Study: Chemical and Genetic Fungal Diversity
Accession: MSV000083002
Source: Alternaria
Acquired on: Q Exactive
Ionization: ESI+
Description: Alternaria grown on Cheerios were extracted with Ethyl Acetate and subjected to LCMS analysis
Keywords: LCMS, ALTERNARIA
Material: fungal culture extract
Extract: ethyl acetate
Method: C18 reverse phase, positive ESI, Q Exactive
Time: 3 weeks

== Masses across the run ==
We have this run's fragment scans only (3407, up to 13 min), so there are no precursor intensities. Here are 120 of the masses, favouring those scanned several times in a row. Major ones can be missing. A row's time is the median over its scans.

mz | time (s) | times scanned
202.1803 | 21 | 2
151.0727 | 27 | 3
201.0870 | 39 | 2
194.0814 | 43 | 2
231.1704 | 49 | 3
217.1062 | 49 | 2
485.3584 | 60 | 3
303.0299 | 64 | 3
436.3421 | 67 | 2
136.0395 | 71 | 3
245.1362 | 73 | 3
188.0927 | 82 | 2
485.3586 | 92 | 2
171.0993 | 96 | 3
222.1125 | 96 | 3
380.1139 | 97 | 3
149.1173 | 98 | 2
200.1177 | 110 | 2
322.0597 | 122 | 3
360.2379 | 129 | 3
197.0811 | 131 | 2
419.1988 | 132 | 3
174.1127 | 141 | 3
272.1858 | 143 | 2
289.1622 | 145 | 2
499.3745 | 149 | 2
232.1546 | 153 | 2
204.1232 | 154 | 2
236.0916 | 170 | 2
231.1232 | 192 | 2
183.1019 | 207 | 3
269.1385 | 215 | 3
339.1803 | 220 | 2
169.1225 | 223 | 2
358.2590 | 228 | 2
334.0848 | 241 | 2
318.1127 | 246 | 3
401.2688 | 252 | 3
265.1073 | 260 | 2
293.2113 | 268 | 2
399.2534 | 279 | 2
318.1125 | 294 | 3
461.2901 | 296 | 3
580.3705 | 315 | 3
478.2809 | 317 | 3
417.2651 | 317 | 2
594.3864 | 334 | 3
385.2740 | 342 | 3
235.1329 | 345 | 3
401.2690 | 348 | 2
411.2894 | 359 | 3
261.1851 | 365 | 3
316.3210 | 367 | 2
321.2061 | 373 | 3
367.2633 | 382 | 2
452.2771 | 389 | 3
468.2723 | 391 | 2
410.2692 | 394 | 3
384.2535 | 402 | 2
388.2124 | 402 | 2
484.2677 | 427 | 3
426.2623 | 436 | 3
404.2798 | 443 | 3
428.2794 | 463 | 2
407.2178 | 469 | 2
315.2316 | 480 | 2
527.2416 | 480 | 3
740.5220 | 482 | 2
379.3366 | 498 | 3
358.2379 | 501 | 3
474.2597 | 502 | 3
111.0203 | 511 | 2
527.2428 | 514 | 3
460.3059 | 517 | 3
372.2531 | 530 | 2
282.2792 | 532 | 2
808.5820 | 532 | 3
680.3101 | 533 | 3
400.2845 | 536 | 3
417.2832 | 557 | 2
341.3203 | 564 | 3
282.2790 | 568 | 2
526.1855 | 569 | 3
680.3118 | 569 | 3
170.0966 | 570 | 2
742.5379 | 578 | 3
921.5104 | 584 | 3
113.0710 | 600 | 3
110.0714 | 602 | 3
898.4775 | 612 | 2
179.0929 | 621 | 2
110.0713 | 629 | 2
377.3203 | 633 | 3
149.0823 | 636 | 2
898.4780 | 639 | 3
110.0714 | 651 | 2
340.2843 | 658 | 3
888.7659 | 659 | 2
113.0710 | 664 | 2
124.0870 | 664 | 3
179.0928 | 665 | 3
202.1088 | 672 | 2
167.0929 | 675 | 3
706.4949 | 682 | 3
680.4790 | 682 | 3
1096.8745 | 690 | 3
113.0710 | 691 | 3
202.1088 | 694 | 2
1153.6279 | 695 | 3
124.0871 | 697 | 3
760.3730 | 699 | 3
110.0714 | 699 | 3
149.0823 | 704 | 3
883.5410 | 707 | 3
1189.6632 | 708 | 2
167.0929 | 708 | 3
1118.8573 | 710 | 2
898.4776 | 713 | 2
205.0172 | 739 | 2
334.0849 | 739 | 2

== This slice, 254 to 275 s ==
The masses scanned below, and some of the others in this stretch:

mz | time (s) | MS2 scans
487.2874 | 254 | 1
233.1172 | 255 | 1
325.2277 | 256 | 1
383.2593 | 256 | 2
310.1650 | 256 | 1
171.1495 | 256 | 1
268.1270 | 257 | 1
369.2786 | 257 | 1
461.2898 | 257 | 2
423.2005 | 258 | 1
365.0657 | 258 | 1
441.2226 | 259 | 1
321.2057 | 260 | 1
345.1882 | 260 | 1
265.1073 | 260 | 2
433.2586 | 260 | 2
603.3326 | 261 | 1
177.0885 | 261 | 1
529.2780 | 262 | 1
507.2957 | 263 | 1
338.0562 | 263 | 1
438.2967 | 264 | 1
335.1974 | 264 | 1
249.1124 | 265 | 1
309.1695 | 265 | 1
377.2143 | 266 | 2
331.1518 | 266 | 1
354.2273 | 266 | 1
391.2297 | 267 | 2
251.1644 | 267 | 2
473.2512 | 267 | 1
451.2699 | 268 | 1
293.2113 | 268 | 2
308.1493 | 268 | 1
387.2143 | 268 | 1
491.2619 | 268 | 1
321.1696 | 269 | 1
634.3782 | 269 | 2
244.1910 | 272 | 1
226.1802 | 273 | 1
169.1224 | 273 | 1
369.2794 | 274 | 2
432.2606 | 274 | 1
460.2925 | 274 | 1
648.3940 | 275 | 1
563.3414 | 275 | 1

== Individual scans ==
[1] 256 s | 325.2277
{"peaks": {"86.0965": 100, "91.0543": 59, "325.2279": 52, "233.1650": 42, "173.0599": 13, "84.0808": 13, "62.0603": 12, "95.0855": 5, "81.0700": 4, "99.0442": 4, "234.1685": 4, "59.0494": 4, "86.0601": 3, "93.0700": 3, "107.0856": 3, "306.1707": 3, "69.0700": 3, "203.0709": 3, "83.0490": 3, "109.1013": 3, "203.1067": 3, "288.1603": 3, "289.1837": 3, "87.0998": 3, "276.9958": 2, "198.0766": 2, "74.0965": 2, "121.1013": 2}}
[M]+ of C21H29N2O, probably Denatonium, CC[N+](CC)(CC(=O)Nc1c(C)cccc1C)Cc1ccccc1. Class: Carboxylic acids and derivatives.
Ranked candidates for C21H29N2O [M]+: Denatonium, CC[N+](CC)(CC(=O)Nc1c(C)cccc1C)Cc1ccccc1: 86%; none of these: 14%
Peaks: 325.2279 = C21H29N2O+ precursor; 233.1650 = C14H21N2O+; 95.0855 = C7H11+; 91.0543 = C7H7+ benzyl/tropylium; 86.0965 = C5H12N+; 84.0808 = C5H10N+; 81.0700 = C6H9+; 62.0603 = C2H8NO+

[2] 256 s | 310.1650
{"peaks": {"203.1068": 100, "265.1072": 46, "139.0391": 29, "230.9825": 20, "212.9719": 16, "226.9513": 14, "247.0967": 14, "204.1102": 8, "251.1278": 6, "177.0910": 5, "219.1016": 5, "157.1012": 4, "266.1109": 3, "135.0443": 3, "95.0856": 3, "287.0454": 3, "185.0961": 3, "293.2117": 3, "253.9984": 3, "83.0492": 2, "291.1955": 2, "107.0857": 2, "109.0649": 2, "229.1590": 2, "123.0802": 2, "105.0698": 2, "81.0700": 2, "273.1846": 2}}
C16H24NO5+; most likely C16H20O5 as [M+NH4]+. No structure assigned.
Peaks: 265.1072 = C14H17O5+; 251.1278 = C14H19O4+; 247.0967 = C14H15O4+; 219.1016 = C13H15O3+; 203.1068 = C13H15O2+; 177.0910 = C11H13O2+; 139.0391 = C7H7O3+

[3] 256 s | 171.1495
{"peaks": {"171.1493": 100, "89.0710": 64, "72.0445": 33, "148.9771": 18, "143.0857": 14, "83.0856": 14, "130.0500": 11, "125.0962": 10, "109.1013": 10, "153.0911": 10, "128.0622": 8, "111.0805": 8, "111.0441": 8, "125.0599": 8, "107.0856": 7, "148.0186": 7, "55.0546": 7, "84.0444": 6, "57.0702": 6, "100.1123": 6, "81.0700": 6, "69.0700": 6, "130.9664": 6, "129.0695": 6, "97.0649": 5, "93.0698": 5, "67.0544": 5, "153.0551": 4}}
C9H19N2O+; most likely C9H18N2O as [M+H]+. No structure assigned.
Peaks: 171.1493 = C9H19N2O+ precursor; 125.0962 = C8H13O+; 111.0805 = C7H11O+; 109.1013 = C8H13+; 107.0856 = C8H11+; 100.1123 = C6H14N+; 97.0649 = C6H9O+; 93.0698 = C7H9+; 89.0710 = C3H9N2O+; 84.0444 = C4H6NO+; 83.0856 = C6H11+; 81.0700 = C6H9+; 72.0445 = C3H6NO+; 69.0700 = C5H9+; 67.0544 = C5H7+; 57.0702 = C4H9+; 55.0546 = C4H7+

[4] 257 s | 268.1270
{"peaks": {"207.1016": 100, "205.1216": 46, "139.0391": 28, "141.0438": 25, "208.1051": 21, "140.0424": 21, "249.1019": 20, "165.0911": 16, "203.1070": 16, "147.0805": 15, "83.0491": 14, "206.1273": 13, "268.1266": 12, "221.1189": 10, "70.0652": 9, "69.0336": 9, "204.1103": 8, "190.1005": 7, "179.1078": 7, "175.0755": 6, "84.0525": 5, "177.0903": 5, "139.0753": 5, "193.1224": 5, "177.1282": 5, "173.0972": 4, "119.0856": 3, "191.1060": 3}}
Low-mass fragments fit 83.0491 C5H7O+, 70.0652 C4H8N+, 69.0336 C4H5O+.

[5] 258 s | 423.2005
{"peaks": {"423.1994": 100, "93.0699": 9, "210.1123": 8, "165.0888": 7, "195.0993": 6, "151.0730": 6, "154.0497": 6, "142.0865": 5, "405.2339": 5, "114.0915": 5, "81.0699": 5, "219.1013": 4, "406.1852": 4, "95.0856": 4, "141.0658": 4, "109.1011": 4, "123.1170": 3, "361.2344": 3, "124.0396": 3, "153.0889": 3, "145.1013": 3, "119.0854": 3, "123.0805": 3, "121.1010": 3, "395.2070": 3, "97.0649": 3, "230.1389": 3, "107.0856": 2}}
C20H32NaO8+; most likely C20H32O8 as [M+Na]+. No structure assigned. This scan alone may not settle the call.
Peaks: 423.1994 = C20H32NaO8+ precursor; 219.1013 = C13H15O3+; 195.0993 = C9H16NaO3+; 165.0888 = C8H14NaO2+; 153.0889 = C7H14NaO2+; 151.0730 = C7H12NaO2+; 145.1013 = C11H13+; 123.1170 = C9H15+; 123.0805 = C8H11O+; 121.1010 = C9H13+; 119.0854 = C9H11+; 109.1011 = C8H13+; 107.0856 = C8H11+; 97.0649 = C6H9O+; 95.0856 = C7H11+; 93.0699 = C7H9+; 81.0699 = C6H9+

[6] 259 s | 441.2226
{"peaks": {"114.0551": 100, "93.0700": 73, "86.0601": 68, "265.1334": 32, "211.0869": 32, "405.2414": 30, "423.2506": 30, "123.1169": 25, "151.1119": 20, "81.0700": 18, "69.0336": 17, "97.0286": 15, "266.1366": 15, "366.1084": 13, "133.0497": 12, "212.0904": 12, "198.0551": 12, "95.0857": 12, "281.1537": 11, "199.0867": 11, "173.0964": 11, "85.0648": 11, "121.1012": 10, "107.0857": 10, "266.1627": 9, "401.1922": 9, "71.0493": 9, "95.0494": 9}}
Low-mass fragments fit 151.1119 C10H15O+, 133.0497 C5H9O4+, 123.1169 C9H15+, 121.1012 C9H13+, 114.0551 C5H8NO2+, 107.0857 C8H11+, 97.0286 C5H5O2+, 95.0857 C7H11+, 95.0494 C6H7O+, 93.0700 C7H9+, 86.0601 C4H8NO+, 85.0648 C5H9O+, 81.0700 C6H9+, 71.0493 C4H7O+, 69.0336 C4H5O+.

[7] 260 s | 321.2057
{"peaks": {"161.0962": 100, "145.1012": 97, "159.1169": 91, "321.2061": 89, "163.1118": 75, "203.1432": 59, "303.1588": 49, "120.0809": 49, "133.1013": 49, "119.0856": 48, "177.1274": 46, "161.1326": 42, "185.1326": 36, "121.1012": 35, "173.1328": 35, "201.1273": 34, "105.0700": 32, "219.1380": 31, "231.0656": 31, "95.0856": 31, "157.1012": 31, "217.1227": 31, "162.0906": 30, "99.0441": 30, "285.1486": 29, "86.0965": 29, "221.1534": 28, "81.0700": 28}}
Low-mass fragments fit 173.1328 C13H17+, 163.1118 C11H15O+, 161.1326 C12H17+, 159.1169 C12H15+, 157.1012 C12H13+, 145.1012 C11H13+, 133.1013 C10H13+, 121.1012 C9H13+, 120.0809 C8H10N+, 119.0856 C9H11+, 105.0700 C8H9+, 99.0441 C5H7O2+, 95.0856 C7H11+, 86.0965 C5H12N+, 81.0700 C6H9+.

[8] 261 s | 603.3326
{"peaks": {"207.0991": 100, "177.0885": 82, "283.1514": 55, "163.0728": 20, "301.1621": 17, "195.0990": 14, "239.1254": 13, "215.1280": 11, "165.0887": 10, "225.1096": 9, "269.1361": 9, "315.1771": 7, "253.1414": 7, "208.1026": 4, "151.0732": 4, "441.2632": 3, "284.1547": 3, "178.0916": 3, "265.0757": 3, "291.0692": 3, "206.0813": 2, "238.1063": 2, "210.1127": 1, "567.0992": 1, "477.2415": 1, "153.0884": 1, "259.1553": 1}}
Unknown.

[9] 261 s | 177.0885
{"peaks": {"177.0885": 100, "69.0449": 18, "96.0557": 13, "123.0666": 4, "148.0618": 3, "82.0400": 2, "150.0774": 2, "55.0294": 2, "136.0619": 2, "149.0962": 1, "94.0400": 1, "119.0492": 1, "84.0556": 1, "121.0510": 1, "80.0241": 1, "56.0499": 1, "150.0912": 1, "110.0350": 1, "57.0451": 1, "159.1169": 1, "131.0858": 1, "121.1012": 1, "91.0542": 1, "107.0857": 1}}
C7H9N6+; most likely C7H8N6 as [M+H]+. No structure assigned.
Peaks: 177.0885 = C7H9N6+ precursor; 150.0774 = C6H8N5+; 148.0618 = C6H6N5+; 136.0619 = C5H6N5+; 123.0666 = C5H7N4+; 121.0510 = C5H5N4+; 96.0557 = C4H6N3+; 94.0400 = C4H4N3+; 84.0556 = C3H6N3+; 82.0400 = C3H4N3+; 80.0241 = C3H2N3+; 69.0449 = C3H5N2+; 56.0499 = C3H6N+; 55.0294 = C2H3N2+

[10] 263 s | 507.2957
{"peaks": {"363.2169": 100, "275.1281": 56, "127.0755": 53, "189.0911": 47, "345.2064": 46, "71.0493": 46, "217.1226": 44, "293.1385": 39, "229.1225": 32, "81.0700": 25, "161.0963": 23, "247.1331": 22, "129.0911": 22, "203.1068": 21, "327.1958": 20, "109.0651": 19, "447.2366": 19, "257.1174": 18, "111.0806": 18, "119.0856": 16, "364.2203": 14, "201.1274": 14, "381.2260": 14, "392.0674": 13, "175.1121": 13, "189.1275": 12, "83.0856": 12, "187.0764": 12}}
Best ion formula, uncertain: C28H43O8+.
Peaks: 447.2366 = C25H35O7+; 381.2260 = C21H33O6+; 363.2169 = C21H31O5+; 345.2064 = C21H29O4+; 327.1958 = C21H27O3+; 293.1385 = C16H21O5+; 275.1281 = C16H19O4+; 257.1174 = C16H17O3+; 247.1331 = C15H19O3+; 229.1225 = C15H17O2+; 217.1226 = C14H17O2+; 203.1068 = C13H15O2+; 201.1274 = C14H17O+; 189.1275 = C13H17O+; 189.0911 = C12H13O2+; 187.0764 = C12H11O2+; 175.1121 = C12H15O+; 161.0963 = C11H13O+; 129.0911 = C7H13O2+; 127.0755 = C7H11O2+; 119.0856 = C9H11+; 111.0806 = C7H11O+; 109.0651 = C7H9O+; 83.0856 = C6H11+; 81.0700 = C6H9+; 71.0493 = C4H7O+

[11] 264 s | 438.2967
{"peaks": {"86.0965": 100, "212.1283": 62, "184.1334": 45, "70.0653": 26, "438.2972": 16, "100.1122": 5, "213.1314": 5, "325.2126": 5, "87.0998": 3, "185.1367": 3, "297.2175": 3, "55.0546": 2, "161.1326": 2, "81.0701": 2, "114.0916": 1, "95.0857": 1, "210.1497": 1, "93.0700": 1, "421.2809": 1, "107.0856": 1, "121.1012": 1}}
C23H40N3O5+; most likely C23H39N3O5 as [M+H]+. No structure assigned. Class: Peptidomimetics.
Peaks: 438.2972 = C23H40N3O5+ precursor; 325.2126 = C17H29N2O4+; 212.1283 = C11H18NO3+; 184.1334 = C10H18NO2+; 100.1122 = C6H14N+; 86.0965 = C5H12N+; 70.0653 = C4H8N+

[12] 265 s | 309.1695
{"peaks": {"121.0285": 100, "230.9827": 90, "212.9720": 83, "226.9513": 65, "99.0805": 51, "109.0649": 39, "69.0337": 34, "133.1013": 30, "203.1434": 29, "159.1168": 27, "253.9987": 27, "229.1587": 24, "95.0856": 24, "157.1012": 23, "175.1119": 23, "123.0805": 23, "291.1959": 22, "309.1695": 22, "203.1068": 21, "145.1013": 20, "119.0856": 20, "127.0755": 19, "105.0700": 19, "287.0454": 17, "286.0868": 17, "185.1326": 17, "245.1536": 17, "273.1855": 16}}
Best ion formula, uncertain: C17H25O5+.
Ranked candidates for C17H24O5 [M+H]+: 7alpha-Acetoxydeacetylbotryenedial, CC(=O)OC1C(C)(C=O)C2=C(C=O)C(C)CC(O)C2C1(C)C: 8%; CC(=O)OC1CCC2(C)CCC3C(C)C(=O)OC3C23OC13C: 6%; none of these: 86%
Peaks: 309.1695 = C17H25O5+ precursor; 245.1536 = C16H21O2+; 229.1587 = C16H21O+; 203.1434 = C14H19O+; 203.1068 = C13H15O2+; 185.1326 = C14H17+; 175.1119 = C12H15O+; 159.1168 = C12H15+; 157.1012 = C12H13+; 145.1013 = C11H13+; 133.1013 = C10H13+; 127.0755 = C7H11O2+; 123.0805 = C8H11O+; 121.0285 = C7H5O2+; 119.0856 = C9H11+; 109.0649 = C7H9O+; 105.0700 = C8H9+; 99.0805 = C6H11O+; 95.0856 = C7H11+; 69.0337 = C4H5O+

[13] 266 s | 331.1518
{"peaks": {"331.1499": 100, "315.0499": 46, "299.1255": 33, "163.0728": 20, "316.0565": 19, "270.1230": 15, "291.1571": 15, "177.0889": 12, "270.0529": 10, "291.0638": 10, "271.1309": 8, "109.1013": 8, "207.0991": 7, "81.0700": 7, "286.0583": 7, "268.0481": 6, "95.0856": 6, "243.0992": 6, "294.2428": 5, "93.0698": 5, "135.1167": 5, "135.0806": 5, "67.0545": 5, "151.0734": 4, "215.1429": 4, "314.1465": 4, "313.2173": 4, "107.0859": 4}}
Best ion formula, uncertain: C17H24NaO5+.
Peaks: 331.1499 = C17H24NaO5+ precursor; 299.1255 = C16H20NaO4+; 271.1309 = C15H20NaO3+; 270.1230 = C15H19NaO3+•; 243.0992 = C13H16NaO3+; 215.1429 = C15H19O+; 207.0991 = C10H16NaO3+; 177.0889 = C9H14NaO2+; 163.0728 = C8H12NaO2+; 151.0734 = C7H12NaO2+; 135.1167 = C10H15+; 135.0806 = C9H11O+; 109.1013 = C8H13+; 107.0859 = C8H11+; 95.0856 = C7H11+; 93.0698 = C7H9+; 81.0700 = C6H9+; 67.0545 = C5H7+

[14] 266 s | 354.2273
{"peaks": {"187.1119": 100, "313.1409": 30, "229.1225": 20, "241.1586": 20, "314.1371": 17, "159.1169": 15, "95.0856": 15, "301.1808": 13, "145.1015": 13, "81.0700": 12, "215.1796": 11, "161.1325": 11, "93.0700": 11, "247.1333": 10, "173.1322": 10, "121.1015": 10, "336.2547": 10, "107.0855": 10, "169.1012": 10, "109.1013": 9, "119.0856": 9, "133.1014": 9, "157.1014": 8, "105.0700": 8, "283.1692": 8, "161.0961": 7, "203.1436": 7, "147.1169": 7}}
Best ion formula, uncertain: C19H32NO5+.
Peaks: 301.1808 = C19H25O3+; 283.1692 = C19H23O2+; 241.1586 = C17H21O+; 215.1796 = C16H23+; 203.1436 = C14H19O+; 187.1119 = C13H15O+; 173.1322 = C13H17+; 169.1012 = C13H13+; 161.1325 = C12H17+; 161.0961 = C11H13O+; 159.1169 = C12H15+; 157.1014 = C12H13+; 147.1169 = C11H15+; 145.1015 = C11H13+; 133.1014 = C10H13+; 121.1015 = C9H13+; 119.0856 = C9H11+; 109.1013 = C8H13+; 107.0855 = C8H11+; 105.0700 = C8H9+; 95.0856 = C7H11+; 93.0700 = C7H9+; 81.0700 = C6H9+

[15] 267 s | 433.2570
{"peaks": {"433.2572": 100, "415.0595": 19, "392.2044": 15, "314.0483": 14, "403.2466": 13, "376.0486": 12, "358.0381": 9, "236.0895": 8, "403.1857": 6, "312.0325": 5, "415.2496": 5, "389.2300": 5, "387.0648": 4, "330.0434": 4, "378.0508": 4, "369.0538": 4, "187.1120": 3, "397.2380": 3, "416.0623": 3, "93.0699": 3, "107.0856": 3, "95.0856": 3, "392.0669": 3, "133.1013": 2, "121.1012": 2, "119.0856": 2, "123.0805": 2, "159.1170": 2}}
Losses from the precursor: CH2O to 403.2466. Low-mass fragments fit 159.1170 C12H15+, 133.1013 C10H13+, 123.0805 C8H11O+, 121.1012 C9H13+, 119.0856 C9H11+, 107.0856 C8H11+, 95.0856 C7H11+, 93.0699 C7H9+.

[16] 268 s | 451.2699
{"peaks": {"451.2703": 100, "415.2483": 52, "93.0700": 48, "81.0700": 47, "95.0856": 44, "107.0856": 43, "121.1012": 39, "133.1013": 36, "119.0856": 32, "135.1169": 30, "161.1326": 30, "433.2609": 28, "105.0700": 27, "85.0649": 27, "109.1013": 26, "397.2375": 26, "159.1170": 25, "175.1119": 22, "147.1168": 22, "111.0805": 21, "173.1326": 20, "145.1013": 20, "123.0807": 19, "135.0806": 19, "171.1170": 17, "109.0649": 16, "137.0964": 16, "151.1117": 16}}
C25H39O7+; most likely C25H38O7 as [M+H]+. No structure assigned.
Peaks: 451.2703 = C25H39O7+ precursor; 415.2483 = C25H35O5+; 397.2375 = C25H33O4+; 175.1119 = C12H15O+; 173.1326 = C13H17+; 171.1170 = C13H15+; 161.1326 = C12H17+; 159.1170 = C12H15+; 151.1117 = C10H15O+; 147.1168 = C11H15+; 145.1013 = C11H13+; 137.0964 = C9H13O+; 135.1169 = C10H15+; 135.0806 = C9H11O+; 133.1013 = C10H13+; 123.0807 = C8H11O+; 121.1012 = C9H13+; 119.0856 = C9H11+; 111.0805 = C7H11O+; 109.1013 = C8H13+; 109.0649 = C7H9O+; 107.0856 = C8H11+; 105.0700 = C8H9+; 95.0856 = C7H11+; 93.0700 = C7H9+; 85.0649 = C5H9O+; 81.0700 = C6H9+

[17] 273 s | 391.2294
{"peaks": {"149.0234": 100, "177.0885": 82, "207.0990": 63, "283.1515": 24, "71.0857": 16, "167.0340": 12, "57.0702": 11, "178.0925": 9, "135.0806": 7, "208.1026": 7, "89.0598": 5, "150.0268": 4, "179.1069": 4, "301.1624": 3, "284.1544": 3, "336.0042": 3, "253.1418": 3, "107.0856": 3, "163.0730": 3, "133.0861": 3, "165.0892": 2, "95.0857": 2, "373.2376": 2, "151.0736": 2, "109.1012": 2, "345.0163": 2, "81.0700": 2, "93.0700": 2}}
[M+H]+ of C15H30N6O6, probably Hexa(methoxymethyl)melamine, COCN(COC)c1nc(N(COC)COC)nc(N(COC)COC)n1. Class: Organonitrogen compounds.
Ranked candidates for C15H30N6O6 [M+H]+: Hexa(methoxymethyl)melamine, COCN(COC)c1nc(N(COC)COC)nc(N(COC)COC)n1: 76%; none of these: 24%
Peaks: 207.0990 = C8H11N6O+; 177.0885 = C7H9N6+; 167.0340 = C8H7O4+; 149.0234 = C8H5O3+; 135.0806 = C9H11O+; 89.0598 = C4H9O2+; 71.0857 = C5H11+; 57.0702 = C4H9+

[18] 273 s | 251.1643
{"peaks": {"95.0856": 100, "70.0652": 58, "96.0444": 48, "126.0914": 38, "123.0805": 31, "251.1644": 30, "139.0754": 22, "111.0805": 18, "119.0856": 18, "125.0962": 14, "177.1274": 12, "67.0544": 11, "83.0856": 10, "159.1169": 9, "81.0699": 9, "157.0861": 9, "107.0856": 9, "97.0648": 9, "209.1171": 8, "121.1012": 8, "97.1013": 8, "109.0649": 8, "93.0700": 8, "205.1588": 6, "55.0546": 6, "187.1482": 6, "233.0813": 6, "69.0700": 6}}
Low-mass fragments fit 159.1169 C12H15+, 157.0861 C8H13O3+, 125.0962 C8H13O+, 123.0805 C8H11O+, 121.1012 C9H13+, 119.0856 C9H11+, 111.0805 C7H11O+, 109.0649 C7H9O+, 107.0856 C8H11+, 97.1013 C7H13+, 97.0648 C6H9O+, 95.0856 C7H11+, 93.0700 C7H9+, 83.0856 C6H11+, 81.0699 C6H9+, 70.0652 C4H8N+, 69.0700 C5H9+, 67.0544 C5H7+, 55.0546 C4H7+.

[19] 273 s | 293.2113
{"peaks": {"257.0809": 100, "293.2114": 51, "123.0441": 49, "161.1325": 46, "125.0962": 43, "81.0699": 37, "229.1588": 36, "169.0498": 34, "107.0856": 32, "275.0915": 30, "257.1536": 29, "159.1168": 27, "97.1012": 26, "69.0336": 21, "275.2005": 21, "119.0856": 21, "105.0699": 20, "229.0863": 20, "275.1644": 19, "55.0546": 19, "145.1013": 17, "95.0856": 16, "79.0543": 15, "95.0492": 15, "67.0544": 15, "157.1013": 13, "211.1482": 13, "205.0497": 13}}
The ion is C18H29O3+.
Peaks: 293.2114 = C18H29O3+ precursor; 275.2005 = C18H27O2+; 229.1588 = C16H21O+; 211.1482 = C16H19+; 161.1325 = C12H17+; 159.1168 = C12H15+; 157.1013 = C12H13+; 145.1013 = C11H13+; 125.0962 = C8H13O+; 123.0441 = C7H7O2+; 119.0856 = C9H11+; 107.0856 = C8H11+; 105.0699 = C8H9+; 97.1012 = C7H13+; 95.0856 = C7H11+; 95.0492 = C6H7O+; 81.0699 = C6H9+; 79.0543 = C6H7+; 69.0336 = C4H5O+; 67.0544 = C5H7+; 55.0546 = C4H7+

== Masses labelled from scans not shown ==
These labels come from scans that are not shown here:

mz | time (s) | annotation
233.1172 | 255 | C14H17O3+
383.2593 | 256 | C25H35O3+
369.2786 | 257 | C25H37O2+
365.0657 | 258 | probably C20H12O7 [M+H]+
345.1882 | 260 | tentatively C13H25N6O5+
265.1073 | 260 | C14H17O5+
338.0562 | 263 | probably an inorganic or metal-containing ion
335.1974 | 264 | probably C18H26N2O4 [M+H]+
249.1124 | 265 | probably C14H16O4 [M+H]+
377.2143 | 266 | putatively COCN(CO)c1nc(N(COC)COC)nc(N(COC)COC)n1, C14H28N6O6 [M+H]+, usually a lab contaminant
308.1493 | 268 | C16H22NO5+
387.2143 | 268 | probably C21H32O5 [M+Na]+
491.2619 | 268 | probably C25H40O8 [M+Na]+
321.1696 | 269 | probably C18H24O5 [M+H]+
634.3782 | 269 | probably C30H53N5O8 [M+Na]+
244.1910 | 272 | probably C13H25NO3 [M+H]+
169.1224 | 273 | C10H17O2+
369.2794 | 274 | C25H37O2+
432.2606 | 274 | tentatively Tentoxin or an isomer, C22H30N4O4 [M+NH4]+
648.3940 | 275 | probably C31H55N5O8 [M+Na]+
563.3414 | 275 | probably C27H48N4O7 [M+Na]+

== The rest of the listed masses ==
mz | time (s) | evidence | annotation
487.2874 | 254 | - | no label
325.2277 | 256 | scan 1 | likely Denatonium, C21H29N2O [M]+, usually a lab contaminant
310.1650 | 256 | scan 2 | probably C16H20O5 [M+NH4]+
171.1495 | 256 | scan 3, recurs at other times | probably C9H18N2O [M+H]+ (perhaps background, or a peak's tail)
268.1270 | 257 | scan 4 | no label
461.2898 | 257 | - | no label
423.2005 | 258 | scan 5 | probably C20H32O8 [M+Na]+
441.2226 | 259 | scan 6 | no label
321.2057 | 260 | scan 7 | no label
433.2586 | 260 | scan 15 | no label
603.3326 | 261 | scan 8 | no label
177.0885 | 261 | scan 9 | probably C7H8N6 [M+H]+
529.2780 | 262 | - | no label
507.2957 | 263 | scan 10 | tentatively C28H43O8+
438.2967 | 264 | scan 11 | probably C23H39N3O5 [M+H]+
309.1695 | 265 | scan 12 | tentatively C17H25O5+
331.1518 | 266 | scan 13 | tentatively C17H24NaO5+
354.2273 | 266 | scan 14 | tentatively C19H32NO5+
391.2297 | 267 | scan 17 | likely Hexa(methoxymethyl)melamine, C15H30N6O6 [M+H]+, usually a lab contaminant
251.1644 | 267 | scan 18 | no label
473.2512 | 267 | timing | probably [M+Na]+ of the molecule that gives 451.2699 (C25H38O7)
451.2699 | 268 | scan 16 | probably C25H38O7 [M+H]+
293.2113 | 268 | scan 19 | C18H29O3+
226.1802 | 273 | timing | probably [M+H-H2O]+ of the molecule that gives 244.1910 (C13H25NO3)
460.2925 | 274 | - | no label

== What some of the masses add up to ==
- At 268 s, 2 masses probably come from one molecule, C25H38O7: 451.2699 [M+H]+ and 473.2512 [M+Na]+.
- At 272 s, 2 masses probably come from one molecule, C13H25NO3: 244.1910 [M+H]+ and 226.1802 [M+H-H2O]+.